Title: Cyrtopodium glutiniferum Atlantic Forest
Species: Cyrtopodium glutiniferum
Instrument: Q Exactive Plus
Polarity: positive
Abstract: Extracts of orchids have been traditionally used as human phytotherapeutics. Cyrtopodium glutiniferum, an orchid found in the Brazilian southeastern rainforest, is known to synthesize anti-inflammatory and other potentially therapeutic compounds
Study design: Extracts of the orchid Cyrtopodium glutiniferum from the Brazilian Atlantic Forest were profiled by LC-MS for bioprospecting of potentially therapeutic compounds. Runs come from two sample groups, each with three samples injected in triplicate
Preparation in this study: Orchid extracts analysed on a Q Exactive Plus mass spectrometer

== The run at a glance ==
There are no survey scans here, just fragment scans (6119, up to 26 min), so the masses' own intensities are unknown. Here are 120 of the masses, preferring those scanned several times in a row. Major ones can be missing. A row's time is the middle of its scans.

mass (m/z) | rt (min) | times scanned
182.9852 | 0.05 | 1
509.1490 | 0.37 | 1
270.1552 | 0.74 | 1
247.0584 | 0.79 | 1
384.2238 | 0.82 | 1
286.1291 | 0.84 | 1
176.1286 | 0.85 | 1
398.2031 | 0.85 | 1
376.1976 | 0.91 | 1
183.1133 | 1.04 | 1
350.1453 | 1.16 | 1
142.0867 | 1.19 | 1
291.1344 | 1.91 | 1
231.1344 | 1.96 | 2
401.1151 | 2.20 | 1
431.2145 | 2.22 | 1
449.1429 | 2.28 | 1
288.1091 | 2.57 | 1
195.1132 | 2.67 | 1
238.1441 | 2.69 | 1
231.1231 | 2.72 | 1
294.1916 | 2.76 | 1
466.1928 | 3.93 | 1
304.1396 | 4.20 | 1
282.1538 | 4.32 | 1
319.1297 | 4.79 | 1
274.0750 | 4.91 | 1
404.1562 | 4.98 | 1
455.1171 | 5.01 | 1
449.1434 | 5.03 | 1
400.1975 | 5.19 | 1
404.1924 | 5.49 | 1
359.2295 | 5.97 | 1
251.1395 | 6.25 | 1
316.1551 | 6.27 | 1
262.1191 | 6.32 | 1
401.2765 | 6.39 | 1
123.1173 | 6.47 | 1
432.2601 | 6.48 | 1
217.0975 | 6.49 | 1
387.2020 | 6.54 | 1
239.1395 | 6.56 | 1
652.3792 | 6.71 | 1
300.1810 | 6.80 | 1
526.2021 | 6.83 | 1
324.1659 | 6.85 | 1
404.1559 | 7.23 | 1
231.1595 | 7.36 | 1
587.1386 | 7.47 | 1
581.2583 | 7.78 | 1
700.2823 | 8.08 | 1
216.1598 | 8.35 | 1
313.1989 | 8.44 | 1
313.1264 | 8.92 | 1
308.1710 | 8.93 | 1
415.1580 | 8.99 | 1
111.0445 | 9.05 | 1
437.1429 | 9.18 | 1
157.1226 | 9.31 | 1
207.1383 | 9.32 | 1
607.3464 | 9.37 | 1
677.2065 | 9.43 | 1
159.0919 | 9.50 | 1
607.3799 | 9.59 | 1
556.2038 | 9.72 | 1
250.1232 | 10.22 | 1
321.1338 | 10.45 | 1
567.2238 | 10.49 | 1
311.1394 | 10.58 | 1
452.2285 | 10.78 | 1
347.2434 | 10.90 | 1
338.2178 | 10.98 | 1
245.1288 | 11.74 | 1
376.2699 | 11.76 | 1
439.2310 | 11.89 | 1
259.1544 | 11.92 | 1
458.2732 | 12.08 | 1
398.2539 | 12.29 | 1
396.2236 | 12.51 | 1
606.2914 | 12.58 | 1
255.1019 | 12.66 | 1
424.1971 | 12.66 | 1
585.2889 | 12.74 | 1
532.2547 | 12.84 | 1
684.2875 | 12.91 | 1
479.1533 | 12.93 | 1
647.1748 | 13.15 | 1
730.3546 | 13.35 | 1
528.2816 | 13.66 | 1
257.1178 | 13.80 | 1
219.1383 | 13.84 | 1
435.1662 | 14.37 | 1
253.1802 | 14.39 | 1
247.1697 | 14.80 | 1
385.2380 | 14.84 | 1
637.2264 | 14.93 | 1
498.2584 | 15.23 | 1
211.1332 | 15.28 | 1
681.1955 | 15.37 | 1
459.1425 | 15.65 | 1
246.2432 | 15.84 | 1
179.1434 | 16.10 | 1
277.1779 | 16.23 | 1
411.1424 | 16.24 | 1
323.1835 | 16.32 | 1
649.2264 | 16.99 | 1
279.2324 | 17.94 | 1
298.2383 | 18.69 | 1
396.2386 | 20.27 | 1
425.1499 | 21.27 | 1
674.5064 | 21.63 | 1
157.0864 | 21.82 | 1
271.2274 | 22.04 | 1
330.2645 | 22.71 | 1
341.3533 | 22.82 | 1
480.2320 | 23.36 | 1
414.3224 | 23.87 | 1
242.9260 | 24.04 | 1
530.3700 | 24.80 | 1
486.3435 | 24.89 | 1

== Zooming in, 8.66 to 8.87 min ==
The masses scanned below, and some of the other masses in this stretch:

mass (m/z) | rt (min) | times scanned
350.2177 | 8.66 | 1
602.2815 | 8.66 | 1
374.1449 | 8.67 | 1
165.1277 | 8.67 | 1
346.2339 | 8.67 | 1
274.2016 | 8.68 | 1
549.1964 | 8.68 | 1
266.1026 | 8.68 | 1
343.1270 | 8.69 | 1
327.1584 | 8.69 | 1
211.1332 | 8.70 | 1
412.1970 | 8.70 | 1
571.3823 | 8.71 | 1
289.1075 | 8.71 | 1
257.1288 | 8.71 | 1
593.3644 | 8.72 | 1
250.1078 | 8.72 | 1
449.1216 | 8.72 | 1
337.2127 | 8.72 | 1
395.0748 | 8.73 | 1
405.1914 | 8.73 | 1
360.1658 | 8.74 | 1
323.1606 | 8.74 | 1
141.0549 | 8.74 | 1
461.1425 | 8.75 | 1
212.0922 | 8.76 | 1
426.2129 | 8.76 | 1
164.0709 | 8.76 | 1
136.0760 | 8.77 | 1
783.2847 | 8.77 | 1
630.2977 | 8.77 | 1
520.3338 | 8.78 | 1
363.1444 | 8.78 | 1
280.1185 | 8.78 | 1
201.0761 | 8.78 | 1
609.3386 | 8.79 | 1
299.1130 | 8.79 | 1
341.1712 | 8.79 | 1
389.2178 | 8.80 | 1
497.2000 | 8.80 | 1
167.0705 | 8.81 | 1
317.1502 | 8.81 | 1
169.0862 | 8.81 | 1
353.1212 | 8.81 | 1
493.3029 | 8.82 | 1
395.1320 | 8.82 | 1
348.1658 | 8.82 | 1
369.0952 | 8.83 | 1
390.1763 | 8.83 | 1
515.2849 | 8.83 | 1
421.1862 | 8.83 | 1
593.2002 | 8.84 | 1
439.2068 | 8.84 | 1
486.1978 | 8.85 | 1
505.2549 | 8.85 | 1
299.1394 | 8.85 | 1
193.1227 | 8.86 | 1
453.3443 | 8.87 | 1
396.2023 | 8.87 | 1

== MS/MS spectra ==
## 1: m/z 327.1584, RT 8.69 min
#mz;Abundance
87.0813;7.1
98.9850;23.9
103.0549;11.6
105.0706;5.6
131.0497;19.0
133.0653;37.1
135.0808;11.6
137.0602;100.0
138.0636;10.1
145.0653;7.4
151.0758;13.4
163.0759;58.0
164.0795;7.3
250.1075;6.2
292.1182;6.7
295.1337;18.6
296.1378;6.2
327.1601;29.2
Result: Ion formula C20H23O4+; adduct and structure open.
Assigned peaks: 87.0813 = C5H11O+ | 103.0549 = C8H7+ | 105.0706 = C8H9+ | 131.0497 = C9H7O+ (loss of C11H16O3) | 133.0653 = C9H9O+ (loss of C11H14O3) | 135.0808 = C9H11O+ (loss of C11H12O3) | 137.0602 = C8H9O2+ (loss of C12H14O2) | 145.0653 = C10H9O+ (loss of C10H14O3) | 151.0758 = C9H11O2+ (loss of C11H12O2) | 163.0759 = C10H11O2+ (loss of C10H12O2) | 295.1337 = C19H19O3+ (loss of CH4O) | 327.1601 = C20H23O4+ precursor

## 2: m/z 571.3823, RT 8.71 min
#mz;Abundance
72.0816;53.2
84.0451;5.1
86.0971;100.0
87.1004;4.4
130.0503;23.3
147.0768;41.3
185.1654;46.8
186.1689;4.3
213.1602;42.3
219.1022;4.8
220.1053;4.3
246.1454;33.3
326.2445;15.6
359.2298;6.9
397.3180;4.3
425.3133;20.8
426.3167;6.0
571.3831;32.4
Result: C27H51N6O7+; most likely C27H50N6O7 as [M+H]+. No structure assigned.
Assigned peaks: 72.0816 = C4H10N+ | 84.0451 = C4H6NO+ | 86.0971 = C5H12N+ | 130.0503 = C5H8NO3+ | 147.0768 = C5H11N2O3+ | 185.1654 = C10H21N2O+ | 213.1602 = C11H21N2O2+ | 219.1022 = C13H15O3+ | 220.1053 = C6H14N5O4+ | 246.1454 = C10H20N3O4+ | 326.2445 = C15H30N6O2+• | 359.2298 = C16H31N4O5+ | 425.3133 = C22H41N4O4+ (loss of C5H10N2O3) | 571.3831 = C27H51N6O7+ precursor

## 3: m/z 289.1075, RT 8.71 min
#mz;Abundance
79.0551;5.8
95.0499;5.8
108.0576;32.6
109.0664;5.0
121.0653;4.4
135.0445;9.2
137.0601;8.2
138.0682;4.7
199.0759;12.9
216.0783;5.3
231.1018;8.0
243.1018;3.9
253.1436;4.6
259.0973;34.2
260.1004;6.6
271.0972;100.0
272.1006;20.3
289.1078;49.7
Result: C16H17O5+; most likely C16H16O5 as [M+H]+. No structure assigned.
Assigned peaks: 79.0551 = C6H7+ | 95.0499 = C6H7O+ (loss of C10H10O4) | 108.0576 = C7H8O+• | 121.0653 = C8H9O+ (loss of C8H8O4) | 135.0445 = C8H7O2+ (loss of C8H10O3) | 137.0601 = C8H9O2+ (loss of C8H8O3) | 199.0759 = C13H11O2+ (loss of C3H6O3) | 259.0973 = C15H15O4+ (loss of CH2O) | 271.0972 = C16H15O4+ (loss of H2O) | 289.1078 = C16H17O5+ precursor

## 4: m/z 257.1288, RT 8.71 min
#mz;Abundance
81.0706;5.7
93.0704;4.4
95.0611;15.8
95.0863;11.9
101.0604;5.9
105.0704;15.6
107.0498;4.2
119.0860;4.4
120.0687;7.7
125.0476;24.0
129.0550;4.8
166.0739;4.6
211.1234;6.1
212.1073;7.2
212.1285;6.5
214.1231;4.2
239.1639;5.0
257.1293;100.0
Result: Ion formula C15H17N2O2+; adduct and structure open.
Assigned peaks: 81.0706 = C6H9+ (loss of C9H8N2O2) | 93.0704 = C7H9+ (loss of C8H8N2O2) | 95.0611 = C5H7N2+ (loss of C10H10O2) | 95.0863 = C7H11+ (loss of C8H6N2O2) | 101.0604 = C5H9O2+ (loss of C10H8N2) | 105.0704 = C8H9+ (loss of C7H8N2O2) | 107.0498 = C7H7O+ (loss of C8H10N2O) | 119.0860 = C9H11+ (loss of C6H6N2O2) | 120.0687 = C7H8N2+• | 125.0476 = C6H7NO2+• | 166.0739 = C8H10N2O2+• | 211.1234 = C14H15N2+ (loss of CH2O2) | 212.1073 = C14H14NO+ (loss of CH3NO) | 214.1231 = C14H16NO+ (loss of HNCO) | 257.1293 = C15H17N2O2+ precursor

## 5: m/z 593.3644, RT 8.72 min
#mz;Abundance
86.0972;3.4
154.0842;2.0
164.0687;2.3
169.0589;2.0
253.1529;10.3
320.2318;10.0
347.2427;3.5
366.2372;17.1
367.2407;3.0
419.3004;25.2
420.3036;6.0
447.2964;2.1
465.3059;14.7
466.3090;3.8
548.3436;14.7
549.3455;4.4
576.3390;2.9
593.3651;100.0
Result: Elutes with scan 2, and the two masses fit one molecule, C27H50N6O7, as [M+H]+ there and [M+Na]+ here. So this ion is probably C27H50N6NaO7+.
Assigned peaks: 86.0972 = C5H12N+ | 154.0842 = C6H13NNaO2+ | 164.0687 = C7H11NNaO2+ | 169.0589 = C5H10N2NaO3+ | 366.2372 = C14H32N5O6+ | 548.3436 = C26H47N5NaO6+ (loss of CH3NO) | 576.3390 = C27H47N5NaO7+ (loss of NH3) | 593.3651 = C27H50N6NaO7+ precursor

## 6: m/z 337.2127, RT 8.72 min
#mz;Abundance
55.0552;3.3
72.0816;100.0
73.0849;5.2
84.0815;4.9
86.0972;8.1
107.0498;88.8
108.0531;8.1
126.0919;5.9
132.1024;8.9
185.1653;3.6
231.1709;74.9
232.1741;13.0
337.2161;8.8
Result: C18H29N2O4+; most likely C18H28N2O4 as [M+H]+. No structure assigned.
Assigned peaks: 72.0816 = C4H10N+ | 84.0815 = C5H10N+ | 86.0972 = C5H12N+ | 107.0498 = C7H7O+ | 126.0919 = C7H12NO+ | 132.1024 = C6H14NO2+ | 231.1709 = C11H23N2O3+ (loss of C7H6O) | 337.2161 = C18H29N2O4+ precursor

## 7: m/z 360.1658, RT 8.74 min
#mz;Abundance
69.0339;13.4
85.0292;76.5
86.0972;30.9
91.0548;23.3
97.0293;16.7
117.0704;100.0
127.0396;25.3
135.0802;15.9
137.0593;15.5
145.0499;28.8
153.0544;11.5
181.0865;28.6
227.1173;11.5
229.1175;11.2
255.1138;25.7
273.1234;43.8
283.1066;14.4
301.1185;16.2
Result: Ion formula C16H26NO8+; adduct and structure open.
Assigned peaks: 69.0339 = C4H5O+ | 85.0292 = C4H5O2+ | 91.0548 = C7H7+ | 97.0293 = C5H5O2+ | 117.0704 = C9H9+ | 127.0396 = C6H7O3+ | 135.0802 = C9H11O+ | 145.0499 = C6H9O4+ | 181.0865 = C10H13O3+ (loss of C6H13NO5) | 227.1173 = C11H17NO4+• | 283.1066 = C13H17NO6+•

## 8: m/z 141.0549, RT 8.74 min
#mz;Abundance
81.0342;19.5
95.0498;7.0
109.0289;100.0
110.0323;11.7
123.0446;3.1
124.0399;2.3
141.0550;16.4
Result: C7H9O3+; most likely C7H8O3 as [M+H]+. No structure assigned. Class: Phenols.
Ranked candidates for C7H8O3 [M+H]+: 3-Methoxycatechol, COc1cccc(O)c1O 38% | 3-hydroxy-6-methoxycyclohexa-2,4-dien-1-one, COC1C=CC(O)=CC1=O 22% | 2-methoxycyclohex-4-ene-1,3-dione, COC1C(=O)C=CCC1=O 14% | 4-hydroxy-5-methoxycyclohexa-2,4-dien-1-one, COC1=C(O)C=CC(=O)C1 9% | 4-Methoxybenzene-1,2-diol, COc1ccc(O)c(O)c1 4% | something else 13%
Assigned peaks: 81.0342 = C5H5O+ (loss of C2H4O2) | 95.0498 = C6H7O+ (loss of CH2O2) | 109.0289 = C6H5O2+ (loss of CH4O) | 141.0550 = C7H9O3+ precursor

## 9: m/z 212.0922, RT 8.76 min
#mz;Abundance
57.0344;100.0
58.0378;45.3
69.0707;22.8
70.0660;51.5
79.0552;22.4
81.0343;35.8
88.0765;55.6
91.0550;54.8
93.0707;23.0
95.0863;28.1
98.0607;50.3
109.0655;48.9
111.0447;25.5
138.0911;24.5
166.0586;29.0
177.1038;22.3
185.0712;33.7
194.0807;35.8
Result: Ion formula C10H14NO4+; adduct and structure open.
Assigned peaks: 57.0344 = C3H5O+ (loss of C7H9NO3) | 69.0707 = C5H9+ (loss of C5H5NO4) | 70.0660 = C4H8N+ (loss of C6H6O4) | 79.0552 = C6H7+ (loss of C4H7NO4) | 81.0343 = C5H5O+ (loss of C5H9NO3) | 88.0765 = C4H10NO+ (loss of C6H4O3) | 91.0550 = C7H7+ (loss of C3H7NO4) | 93.0707 = C7H9+ (loss of C3H5NO4) | 95.0863 = C7H11+ (loss of C3H3NO4) | 98.0607 = C5H8NO+ (loss of C5H6O3) | 109.0655 = C7H9O+ (loss of C3H5NO3) | 111.0447 = C6H7O2+ (loss of C4H7NO2) | 138.0911 = C8H12NO+ (loss of C2H2O3)

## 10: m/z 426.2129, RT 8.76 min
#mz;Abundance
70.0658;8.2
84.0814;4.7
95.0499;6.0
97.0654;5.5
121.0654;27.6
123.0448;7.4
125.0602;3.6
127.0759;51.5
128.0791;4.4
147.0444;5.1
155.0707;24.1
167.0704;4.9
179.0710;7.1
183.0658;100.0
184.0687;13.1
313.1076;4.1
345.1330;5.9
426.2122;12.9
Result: C21H32NO8+; most likely C21H28O8 as [M+NH4]+. No structure assigned.
Ranked candidates for C21H28O8 [M+NH4]+: CCOC(c1ccc(O)c(OC)c1)C(CO)Oc1c(OC)cc(CO)cc1OC (in silico) 17% | something else 83%
Assigned peaks: 95.0499 = C6H7O+ | 97.0654 = C6H9O+ | 121.0654 = C8H9O+ | 123.0448 = C7H7O2+ | 127.0759 = C7H11O2+ | 147.0444 = C9H7O2+ | 155.0707 = C8H11O3+ | 167.0704 = C9H11O3+ | 179.0710 = C10H11O3+ | 183.0658 = C9H11O4+ | 426.2122 = C21H32NO8+ precursor

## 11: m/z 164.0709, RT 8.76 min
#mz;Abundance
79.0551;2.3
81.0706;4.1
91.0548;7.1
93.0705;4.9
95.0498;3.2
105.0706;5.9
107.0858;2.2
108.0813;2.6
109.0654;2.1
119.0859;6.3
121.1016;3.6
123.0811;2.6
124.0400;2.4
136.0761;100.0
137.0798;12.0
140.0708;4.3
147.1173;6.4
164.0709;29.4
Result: Ion formula C9H10NO2+; adduct and structure open.
Ranked candidates for C9H11NO3 [M+H-H2O]+: Tyrosine, NC(Cc1ccc(O)cc1)C(=O)O 15% | 2-(2-imino-6-oxocyclohexylidene)propanoic acid, CC(C(=O)O)=C1C(=N)CCCC1=O 5% | CC(=O)c1c(CO)cnc(C)c1O 4% | 3-Hydroxyphenylalanine, NC(Cc1cccc(O)c1)C(=O)O 3% | something else 73%
Assigned peaks: 81.0706 = C6H9+ (loss of C3HNO2) | 91.0548 = C7H7+ (loss of C2H3NO2) | 93.0705 = C7H9+ (loss of C2HNO2) | 105.0706 = C8H9+ (loss of CHNO2) | 136.0761 = C8H10NO+ (loss of CO) | 164.0709 = C9H10NO2+ precursor

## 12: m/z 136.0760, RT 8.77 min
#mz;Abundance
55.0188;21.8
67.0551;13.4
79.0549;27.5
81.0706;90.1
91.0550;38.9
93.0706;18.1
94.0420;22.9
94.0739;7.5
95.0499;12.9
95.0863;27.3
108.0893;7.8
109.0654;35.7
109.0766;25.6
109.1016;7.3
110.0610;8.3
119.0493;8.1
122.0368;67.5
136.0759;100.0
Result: Ion formula C8H10NO+; adduct and structure open.
Assigned peaks: 55.0188 = C3H3O+ (loss of C5H7N) | 67.0551 = C5H7+ (loss of C3H3NO) | 79.0549 = C6H7+ (loss of C2H3NO) | 81.0706 = C6H9+ (loss of C2HNO) | 91.0550 = C7H7+ (loss of CH3NO) | 93.0706 = C7H9+ (loss of HNCO) | 94.0420 = C6H6O+• | 95.0499 = C6H7O+ (loss of C2H3N) | 109.0654 = C7H9O+ (loss of HCN) | 110.0610 = C6H8NO+ (loss of C2H2) | 119.0493 = C8H7O+ (loss of NH3) | 136.0759 = C8H10NO+ precursor

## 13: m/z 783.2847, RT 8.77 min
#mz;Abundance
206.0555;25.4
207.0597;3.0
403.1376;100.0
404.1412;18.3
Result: Ion formula C38H48NaO16+; adduct and structure open.
Assigned peaks: 206.0555 = C9H11NaO4+• | 403.1376 = C19H24NaO8+

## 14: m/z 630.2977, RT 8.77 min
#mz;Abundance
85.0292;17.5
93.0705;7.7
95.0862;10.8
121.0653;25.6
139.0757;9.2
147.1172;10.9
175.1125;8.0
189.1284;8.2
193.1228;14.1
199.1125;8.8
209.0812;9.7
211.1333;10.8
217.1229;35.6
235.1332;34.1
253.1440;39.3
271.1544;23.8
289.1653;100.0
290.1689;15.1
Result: C26H48NO16+; most likely C26H44O16 as [M+NH4]+. No structure assigned.
Ranked candidates for C26H44O16 [M+NH4]+: CC(CC=CCC(C)C(CC(=O)O)OC1OC(CO)C(O)C(O)C1O)C(CC(=O)O)OC1OC(CO)C(O)C(O)C1O 17% | something else 83%
Assigned peaks: 85.0292 = C4H5O2+ | 93.0705 = C7H9+ | 95.0862 = C7H11+ | 121.0653 = C8H9O+ | 139.0757 = C8H11O2+ | 147.1172 = C11H15+ | 175.1125 = C12H15O+ | 189.1284 = C13H17O+ | 193.1228 = C12H17O2+ | 199.1125 = C14H15O+ | 209.0812 = C11H13O4+ | 211.1333 = C12H19O3+ | 217.1229 = C14H17O2+ | 235.1332 = C14H19O3+ | 253.1440 = C14H21O4+ | 289.1653 = C14H25O6+

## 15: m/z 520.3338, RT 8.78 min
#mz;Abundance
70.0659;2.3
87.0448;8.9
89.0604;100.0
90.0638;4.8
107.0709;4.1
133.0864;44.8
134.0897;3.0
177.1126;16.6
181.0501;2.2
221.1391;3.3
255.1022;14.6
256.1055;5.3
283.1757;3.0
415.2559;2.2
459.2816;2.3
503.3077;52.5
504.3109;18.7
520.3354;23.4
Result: Level 3: C22H46O12 | [M+NH4]+ | undecaethylene glycol or isomer | OCCOCCOCCOCCOCCOCCOCCOCCOCCOCCOCCO. Compound class: Organic oxygen compounds > Organooxygen compounds.
Assigned peaks: 87.0448 = C4H7O2+ | 89.0604 = C4H9O2+ | 133.0864 = C6H13O3+ | 177.1126 = C8H17O4+ | 221.1391 = C10H21O5+ | 503.3077 = C22H47O12+ (loss of NH3) | 520.3354 = C22H50NO12+ precursor

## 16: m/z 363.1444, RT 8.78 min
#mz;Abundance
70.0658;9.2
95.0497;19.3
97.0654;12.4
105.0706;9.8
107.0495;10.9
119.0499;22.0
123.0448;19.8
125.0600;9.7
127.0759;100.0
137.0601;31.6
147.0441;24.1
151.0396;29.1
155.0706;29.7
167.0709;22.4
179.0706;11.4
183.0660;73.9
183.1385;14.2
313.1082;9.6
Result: Ion formula C19H23O7+; adduct and structure open.
Assigned peaks: 95.0497 = C6H7O+ | 97.0654 = C6H9O+ | 105.0706 = C8H9+ | 107.0495 = C7H7O+ | 119.0499 = C8H7O+ | 123.0448 = C7H7O2+ | 125.0600 = C7H9O2+ | 127.0759 = C7H11O2+ | 137.0601 = C8H9O2+ | 147.0441 = C9H7O2+ | 151.0396 = C8H7O3+ | 155.0706 = C8H11O3+ | 167.0709 = C9H11O3+ (loss of C10H12O4) | 179.0706 = C10H11O3+ (loss of C9H12O4) | 183.0660 = C9H11O4+ (loss of C10H12O3) | 183.1385 = C11H19O2+ (loss of C8H4O5) | 313.1082 = C18H17O5+

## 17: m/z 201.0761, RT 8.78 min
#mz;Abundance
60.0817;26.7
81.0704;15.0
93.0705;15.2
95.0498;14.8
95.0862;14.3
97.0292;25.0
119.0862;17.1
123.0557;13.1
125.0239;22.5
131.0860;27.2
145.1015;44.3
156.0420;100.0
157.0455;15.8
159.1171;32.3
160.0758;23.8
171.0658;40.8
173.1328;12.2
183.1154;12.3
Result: Ion formula C9H13O5+; adduct and structure open. Another ion of the same compound would help confirm this.
Assigned peaks: 81.0704 = C6H9+ (loss of C3H4O5) | 93.0705 = C7H9+ (loss of C2H4O5) | 95.0498 = C6H7O+ (loss of C3H6O4) | 95.0862 = C7H11+ (loss of C2H2O5) | 97.0292 = C5H5O2+ (loss of C4H8O3) | 125.0239 = C6H5O3+ (loss of C3H8O2) | 156.0420 = C7H8O4+• | 171.0658 = C8H11O4+ (loss of CH2O)

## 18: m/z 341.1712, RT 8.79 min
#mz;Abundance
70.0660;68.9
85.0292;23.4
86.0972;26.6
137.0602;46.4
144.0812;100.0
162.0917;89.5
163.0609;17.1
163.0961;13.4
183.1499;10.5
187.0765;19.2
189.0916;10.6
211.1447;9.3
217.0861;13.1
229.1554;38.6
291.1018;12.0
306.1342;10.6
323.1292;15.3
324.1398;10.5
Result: C16H25N2O6+; most likely C16H21NO6 as [M+NH4]+. No structure assigned.
Ranked candidates for C16H21NO6 [M+NH4]+: OCC1OC(OCCc2c[nH]c3ccccc23)C(O)C(O)C1O 10% | OCCc1cn(C2OC(CO)C(O)C(O)C2O)c2ccccc12 (in silico) 3% | something else 87%
Assigned peaks: 70.0660 = C4H8N+ | 85.0292 = C4H5O2+ | 86.0972 = C5H12N+ | 137.0602 = C8H9O2+ | 144.0812 = C10H10N+ (loss of C6H15NO6) | 162.0917 = C10H12NO+ (loss of C6H13NO5) | 163.0609 = C6H11O5+ (loss of C10H14N2O) | 183.1499 = C10H19N2O+ (loss of C6H6O5) | 187.0765 = C12H11O2+ | 189.0916 = C12H13O2+ (loss of C4H12N2O4) | 211.1447 = C11H19N2O2+ (loss of C5H6O4) | 229.1554 = C11H21N2O3+ (loss of C5H4O3)

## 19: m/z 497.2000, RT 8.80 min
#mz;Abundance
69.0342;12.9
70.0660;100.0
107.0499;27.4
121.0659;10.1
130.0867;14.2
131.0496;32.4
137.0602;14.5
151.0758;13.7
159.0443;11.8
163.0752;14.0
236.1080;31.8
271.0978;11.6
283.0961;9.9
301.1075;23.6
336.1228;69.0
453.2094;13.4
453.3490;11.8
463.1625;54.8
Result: Fragments with one fitting formula: 131.0496 C9H7O+, 130.0867 C6H12NO2+, 121.0659 C8H9O+, 107.0499 C7H7O+, 69.0342 C4H5O+.

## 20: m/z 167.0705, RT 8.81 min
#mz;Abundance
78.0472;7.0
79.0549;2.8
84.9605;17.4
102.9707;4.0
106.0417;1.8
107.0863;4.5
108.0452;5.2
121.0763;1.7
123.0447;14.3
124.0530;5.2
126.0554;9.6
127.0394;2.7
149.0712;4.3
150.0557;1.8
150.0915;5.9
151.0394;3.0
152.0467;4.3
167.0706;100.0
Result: Ion formula C9H11O3+; adduct and structure open.

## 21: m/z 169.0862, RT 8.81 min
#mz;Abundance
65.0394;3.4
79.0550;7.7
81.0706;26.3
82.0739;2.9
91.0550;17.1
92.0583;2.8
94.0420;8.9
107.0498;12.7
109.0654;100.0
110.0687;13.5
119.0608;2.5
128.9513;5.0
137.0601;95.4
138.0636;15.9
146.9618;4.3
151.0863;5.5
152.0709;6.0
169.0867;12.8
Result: Ion formula C9H13O3+; adduct and structure open.
Assigned peaks: 79.0550 = C6H7+ (loss of C3H6O3) | 81.0706 = C6H9+ (loss of C3H4O3) | 91.0550 = C7H7+ (loss of C2H6O3) | 107.0498 = C7H7O+ (loss of C2H6O2) | 109.0654 = C7H9O+ (loss of C2H4O2) | 137.0601 = C8H9O2+ (loss of CH4O) | 169.0867 = C9H13O3+ precursor

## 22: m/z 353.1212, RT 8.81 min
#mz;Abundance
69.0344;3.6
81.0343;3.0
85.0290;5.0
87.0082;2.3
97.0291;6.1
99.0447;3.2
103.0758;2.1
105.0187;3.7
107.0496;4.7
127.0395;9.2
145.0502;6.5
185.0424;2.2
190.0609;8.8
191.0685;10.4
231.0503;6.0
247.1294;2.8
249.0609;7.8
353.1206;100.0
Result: C15H22NaO8+; most likely C15H22O8 as [M+Na]+. No structure assigned.
Assigned peaks: 69.0344 = C4H5O+ | 81.0343 = C5H5O+ | 85.0290 = C4H5O2+ | 87.0082 = C3H3O3+ | 97.0291 = C5H5O2+ | 99.0447 = C5H7O2+ | 103.0758 = C5H11O2+ | 105.0187 = C3H5O4+ | 107.0496 = C7H7O+ | 127.0395 = C6H7O3+ | 145.0502 = C6H9O4+ | 185.0424 = C6H10NaO5+ (loss of C9H12O3) | 190.0609 = C9H11NaO3+• | 191.0685 = C9H12NaO3+ (loss of C6H10O5) | 231.0503 = C9H11O7+ (loss of C6H11NaO) | 353.1206 = C15H22NaO8+ precursor

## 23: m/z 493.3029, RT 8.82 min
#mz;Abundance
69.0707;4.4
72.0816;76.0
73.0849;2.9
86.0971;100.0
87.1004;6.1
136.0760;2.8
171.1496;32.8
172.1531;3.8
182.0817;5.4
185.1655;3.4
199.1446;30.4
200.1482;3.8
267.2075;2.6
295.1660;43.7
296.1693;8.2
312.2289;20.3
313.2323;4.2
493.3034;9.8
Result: C25H41N4O6+; most likely C25H40N4O6 as [M+H]+. No structure assigned. Class: Polypeptides.
Ranked candidates for C25H40N4O6 [M+H]+: CCC(C)C(NC(=O)C(NC(=O)C(N)C(C)C)C(C)C)C(=O)NC(Cc1ccc(O)cc1)C(=O)O (in silico) 13% | CC(C)CC(NC(=O)C(NC(=O)C(N)C(C)C)C(C)C)C(=O)NC(Cc1ccc(O)cc1)C(=O)O (in silico) 4% | something else 83%
Assigned peaks: 69.0707 = C5H9+ | 72.0816 = C4H10N+ | 86.0971 = C5H12N+ | 171.1496 = C9H19N2O+ | 182.0817 = C9H12NO3+ | 199.1446 = C10H19N2O2+ | 295.1660 = C15H23N2O4+ (loss of C10H18N2O2) | 312.2289 = C16H30N3O3+ (loss of C9H11NO3) | 493.3034 = C25H41N4O6+ precursor

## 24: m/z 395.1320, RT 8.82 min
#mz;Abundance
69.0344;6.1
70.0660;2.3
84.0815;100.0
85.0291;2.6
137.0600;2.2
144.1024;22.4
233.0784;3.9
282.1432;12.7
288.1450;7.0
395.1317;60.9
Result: Fragments with one fitting formula: 144.1024 C7H14NO2+, 84.0815 C5H10N+, 69.0344 C4H5O+. Possible markers: 84.0815 (lysine or pipecolate immonium).

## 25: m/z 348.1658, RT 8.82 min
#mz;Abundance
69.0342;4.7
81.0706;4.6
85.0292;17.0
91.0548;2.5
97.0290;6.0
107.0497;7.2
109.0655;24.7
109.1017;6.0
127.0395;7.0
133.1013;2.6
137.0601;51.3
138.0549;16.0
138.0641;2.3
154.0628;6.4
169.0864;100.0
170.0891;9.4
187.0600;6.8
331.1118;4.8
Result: Appears at about the same time as scan 22, and together they fit one molecule, C15H22O8, as [M+Na]+ there and [M+NH4]+ here. [M+NH4]+ of C15H22O8; a weak lead is COc1cc(C)cc(OC)c1OC1OC(CO)C(O)C(O)C1O or something close to it.
Ranked candidates for C15H22O8 [M+NH4]+: COc1cc(C)cc(OC)c1OC1OC(CO)C(O)C(O)C1O 14% | something else 86%
Assigned peaks: 69.0342 = C4H5O+ | 81.0706 = C6H9+ | 85.0292 = C4H5O2+ | 97.0290 = C5H5O2+ | 107.0497 = C7H7O+ | 109.0655 = C7H9O+ | 109.1017 = C8H13+ | 127.0395 = C6H7O3+ | 137.0601 = C8H9O2+ | 169.0864 = C9H13O3+ (loss of C6H13NO5)

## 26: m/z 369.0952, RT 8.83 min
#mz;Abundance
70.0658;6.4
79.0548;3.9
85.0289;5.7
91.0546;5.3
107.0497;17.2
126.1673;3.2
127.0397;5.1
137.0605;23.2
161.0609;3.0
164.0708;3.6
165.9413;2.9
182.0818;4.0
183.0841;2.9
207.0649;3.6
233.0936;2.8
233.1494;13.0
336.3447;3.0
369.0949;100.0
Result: Appears at about the same time as scan 25, and together they fit one molecule, C15H22O8, as [M+NH4]+ there and [M+K]+ here. From this scan alone: Fragments with one fitting formula: 137.0605 C8H9O2+, 127.0397 C6H7O3+, 107.0497 C7H7O+, 91.0546 C7H7+, 85.0289 C4H5O2+, 79.0548 C6H7+, 70.0658 C4H8N+. Possible markers: 91.0546 (benzyl or tropylium), 70.0658 (proline immonium).

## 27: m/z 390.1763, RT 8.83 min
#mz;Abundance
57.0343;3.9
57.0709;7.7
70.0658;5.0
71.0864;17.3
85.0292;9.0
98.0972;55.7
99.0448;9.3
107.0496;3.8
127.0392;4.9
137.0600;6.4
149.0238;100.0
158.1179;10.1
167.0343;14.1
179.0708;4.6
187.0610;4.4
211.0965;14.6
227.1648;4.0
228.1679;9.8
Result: Ion formula C17H28NO9+; adduct and structure open.
Assigned peaks: 57.0709 = C4H9+ | 71.0864 = C5H11+ | 85.0292 = C4H5O2+ | 99.0448 = C5H7O2+ | 127.0392 = C6H7O3+ | 137.0600 = C8H9O2+ | 149.0238 = C8H5O3+ | 158.1179 = C8H16NO2+ | 167.0343 = C8H7O4+ | 179.0708 = C10H11O3+ | 187.0610 = C8H11O5+ | 227.1648 = C13H23O3+ (loss of C4H5NO6)

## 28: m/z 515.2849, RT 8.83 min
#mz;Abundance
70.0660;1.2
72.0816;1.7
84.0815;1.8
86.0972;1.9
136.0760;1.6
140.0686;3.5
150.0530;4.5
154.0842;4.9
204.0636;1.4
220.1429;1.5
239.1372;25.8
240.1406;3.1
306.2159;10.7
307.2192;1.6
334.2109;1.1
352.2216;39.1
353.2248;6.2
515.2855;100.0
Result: Comes out with scan 23, and the two masses fit one molecule, C25H40N4O6, as [M+H]+ there and [M+Na]+ here. So this ion is probably C25H40N4NaO6+.
Assigned peaks: 72.0816 = C4H10N+ | 84.0815 = C5H10N+ | 86.0972 = C5H12N+ | 136.0760 = C8H10NO+ | 140.0686 = C5H11NNaO2+ | 150.0530 = C6H9NNaO2+ | 154.0842 = C6H13NNaO2+ | 352.2216 = C16H31N3NaO4+ (loss of C9H9NO2) | 515.2855 = C25H40N4NaO6+ precursor

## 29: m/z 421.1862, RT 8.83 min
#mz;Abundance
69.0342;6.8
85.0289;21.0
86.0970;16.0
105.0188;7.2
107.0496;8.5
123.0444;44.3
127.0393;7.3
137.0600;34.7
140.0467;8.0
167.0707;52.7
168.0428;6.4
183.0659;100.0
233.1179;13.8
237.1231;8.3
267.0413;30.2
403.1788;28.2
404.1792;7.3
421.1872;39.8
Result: Fragments with one fitting formula: 140.0467 C5H6N3O2+, 127.0393 C6H7O3+, 123.0444 C7H7O2+, 107.0496 C7H7O+, 105.0188 C3H5O4+, 86.0970 C5H12N+, 85.0289 C4H5O2+, 69.0342 C4H5O+. Possible markers: 86.0970 (leucine or isoleucine immonium).

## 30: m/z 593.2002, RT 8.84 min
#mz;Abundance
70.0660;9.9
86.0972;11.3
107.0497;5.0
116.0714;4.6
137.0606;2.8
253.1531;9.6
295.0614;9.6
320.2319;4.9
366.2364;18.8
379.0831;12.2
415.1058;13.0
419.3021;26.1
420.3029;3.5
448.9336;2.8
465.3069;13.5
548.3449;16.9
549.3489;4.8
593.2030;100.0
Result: Fragments with one fitting formula: 137.0606 C8H9O2+, 116.0714 C5H10NO2+, 107.0497 C7H7O+, 86.0972 C5H12N+, 70.0660 C4H8N+. Possible markers: 86.0972 (leucine or isoleucine immonium), 70.0660 (proline immonium).

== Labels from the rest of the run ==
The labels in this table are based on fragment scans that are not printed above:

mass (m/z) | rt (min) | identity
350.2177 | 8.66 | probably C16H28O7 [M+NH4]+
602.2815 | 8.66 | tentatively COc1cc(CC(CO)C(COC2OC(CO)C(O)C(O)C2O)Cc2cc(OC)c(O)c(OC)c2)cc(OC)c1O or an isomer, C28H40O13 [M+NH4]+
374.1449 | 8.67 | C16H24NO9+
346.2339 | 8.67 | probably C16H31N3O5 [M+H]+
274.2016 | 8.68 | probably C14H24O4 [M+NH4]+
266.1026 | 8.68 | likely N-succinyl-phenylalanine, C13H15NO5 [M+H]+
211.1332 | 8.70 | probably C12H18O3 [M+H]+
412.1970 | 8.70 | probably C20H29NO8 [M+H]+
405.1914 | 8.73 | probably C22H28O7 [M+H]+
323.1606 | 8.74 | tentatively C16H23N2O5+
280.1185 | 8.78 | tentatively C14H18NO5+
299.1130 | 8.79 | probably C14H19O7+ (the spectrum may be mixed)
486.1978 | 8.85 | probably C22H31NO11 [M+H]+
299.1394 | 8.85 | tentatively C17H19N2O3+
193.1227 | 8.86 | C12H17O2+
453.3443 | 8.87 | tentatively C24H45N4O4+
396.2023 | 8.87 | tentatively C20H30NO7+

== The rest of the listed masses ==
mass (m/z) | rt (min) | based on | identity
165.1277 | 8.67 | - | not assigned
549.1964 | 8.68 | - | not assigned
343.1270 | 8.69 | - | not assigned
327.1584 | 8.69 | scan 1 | C20H23O4+
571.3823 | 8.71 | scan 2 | probably C27H50N6O7 [M+H]+
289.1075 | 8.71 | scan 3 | probably C16H16O5 [M+H]+
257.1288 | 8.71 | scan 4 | C15H17N2O2+
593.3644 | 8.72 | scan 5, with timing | probably [M+Na]+ of the molecule that gives 571.3823 (C27H50N6O7)
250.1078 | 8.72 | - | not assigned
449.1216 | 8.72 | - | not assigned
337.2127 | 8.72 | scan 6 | probably C18H28N2O4 [M+H]+
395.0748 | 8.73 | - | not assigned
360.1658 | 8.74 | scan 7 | C16H26NO8+
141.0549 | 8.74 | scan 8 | probably C7H8O3 [M+H]+
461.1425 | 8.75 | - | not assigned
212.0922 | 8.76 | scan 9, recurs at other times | C10H14NO4+ (perhaps background, or a peak's tail)
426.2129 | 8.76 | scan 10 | probably C21H28O8 [M+NH4]+
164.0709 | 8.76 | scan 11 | C9H10NO2+
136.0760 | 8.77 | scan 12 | C8H10NO+
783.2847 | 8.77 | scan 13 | C38H48NaO16+
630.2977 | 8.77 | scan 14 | probably C26H44O16 [M+NH4]+
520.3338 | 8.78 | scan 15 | tentatively undecaethylene glycol or an isomer, C22H46O12 [M+NH4]+, usually a lab contaminant
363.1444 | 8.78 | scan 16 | C19H23O7+
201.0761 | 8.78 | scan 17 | probably C9H13O5+
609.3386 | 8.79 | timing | probably [M+K]+ of the molecule that gives 571.3823 (C27H50N6O7)
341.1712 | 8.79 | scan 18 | probably C16H21NO6 [M+NH4]+
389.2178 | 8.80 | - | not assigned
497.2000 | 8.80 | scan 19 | not assigned
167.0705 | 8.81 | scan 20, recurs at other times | probably C9H11O3+ (perhaps background, or a peak's tail)
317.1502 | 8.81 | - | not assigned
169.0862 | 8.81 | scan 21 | C9H13O3+
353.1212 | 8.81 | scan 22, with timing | probably [M+Na]+ of the molecule that gives 348.1658 (tentatively COc1cc(C)cc(OC)c1OC1OC(CO)C(O)C(O)C1O or an isomer)
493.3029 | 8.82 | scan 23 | probably C25H40N4O6 [M+H]+
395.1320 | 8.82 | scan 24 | not assigned
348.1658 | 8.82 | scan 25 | tentatively COc1cc(C)cc(OC)c1OC1OC(CO)C(O)C(O)C1O or an isomer, C15H22O8 [M+NH4]+
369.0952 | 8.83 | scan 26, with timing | probably [M+K]+ of the molecule that gives 348.1658 (tentatively COc1cc(C)cc(OC)c1OC1OC(CO)C(O)C(O)C1O or an isomer)
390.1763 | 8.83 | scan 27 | C17H28NO9+
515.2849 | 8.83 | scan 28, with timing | probably [M+Na]+ of the molecule that gives 493.3029 (C25H40N4O6)
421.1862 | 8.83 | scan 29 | not assigned
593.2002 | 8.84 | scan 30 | not assigned
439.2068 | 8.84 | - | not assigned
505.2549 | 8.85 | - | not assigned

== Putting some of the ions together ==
- At 8.71 min, 3 masses probably come from one molecule, C27H50N6O7: 571.3823 [M+H]+, 593.3644 [M+Na]+ and 609.3386 [M+K]+.
- At 8.82 min, 2 masses probably come from one molecule, C25H40N4O6: 493.3029 [M+H]+ and 515.2849 [M+Na]+.
- At 8.82 min, 3 masses probably come from one molecule, tentatively COc1cc(C)cc(OC)c1OC1OC(CO)C(O)C(O)C1O or an isomer (C15H22O8): 348.1658 [M+NH4]+, 353.1212 [M+Na]+ and 369.0952 [M+K]+.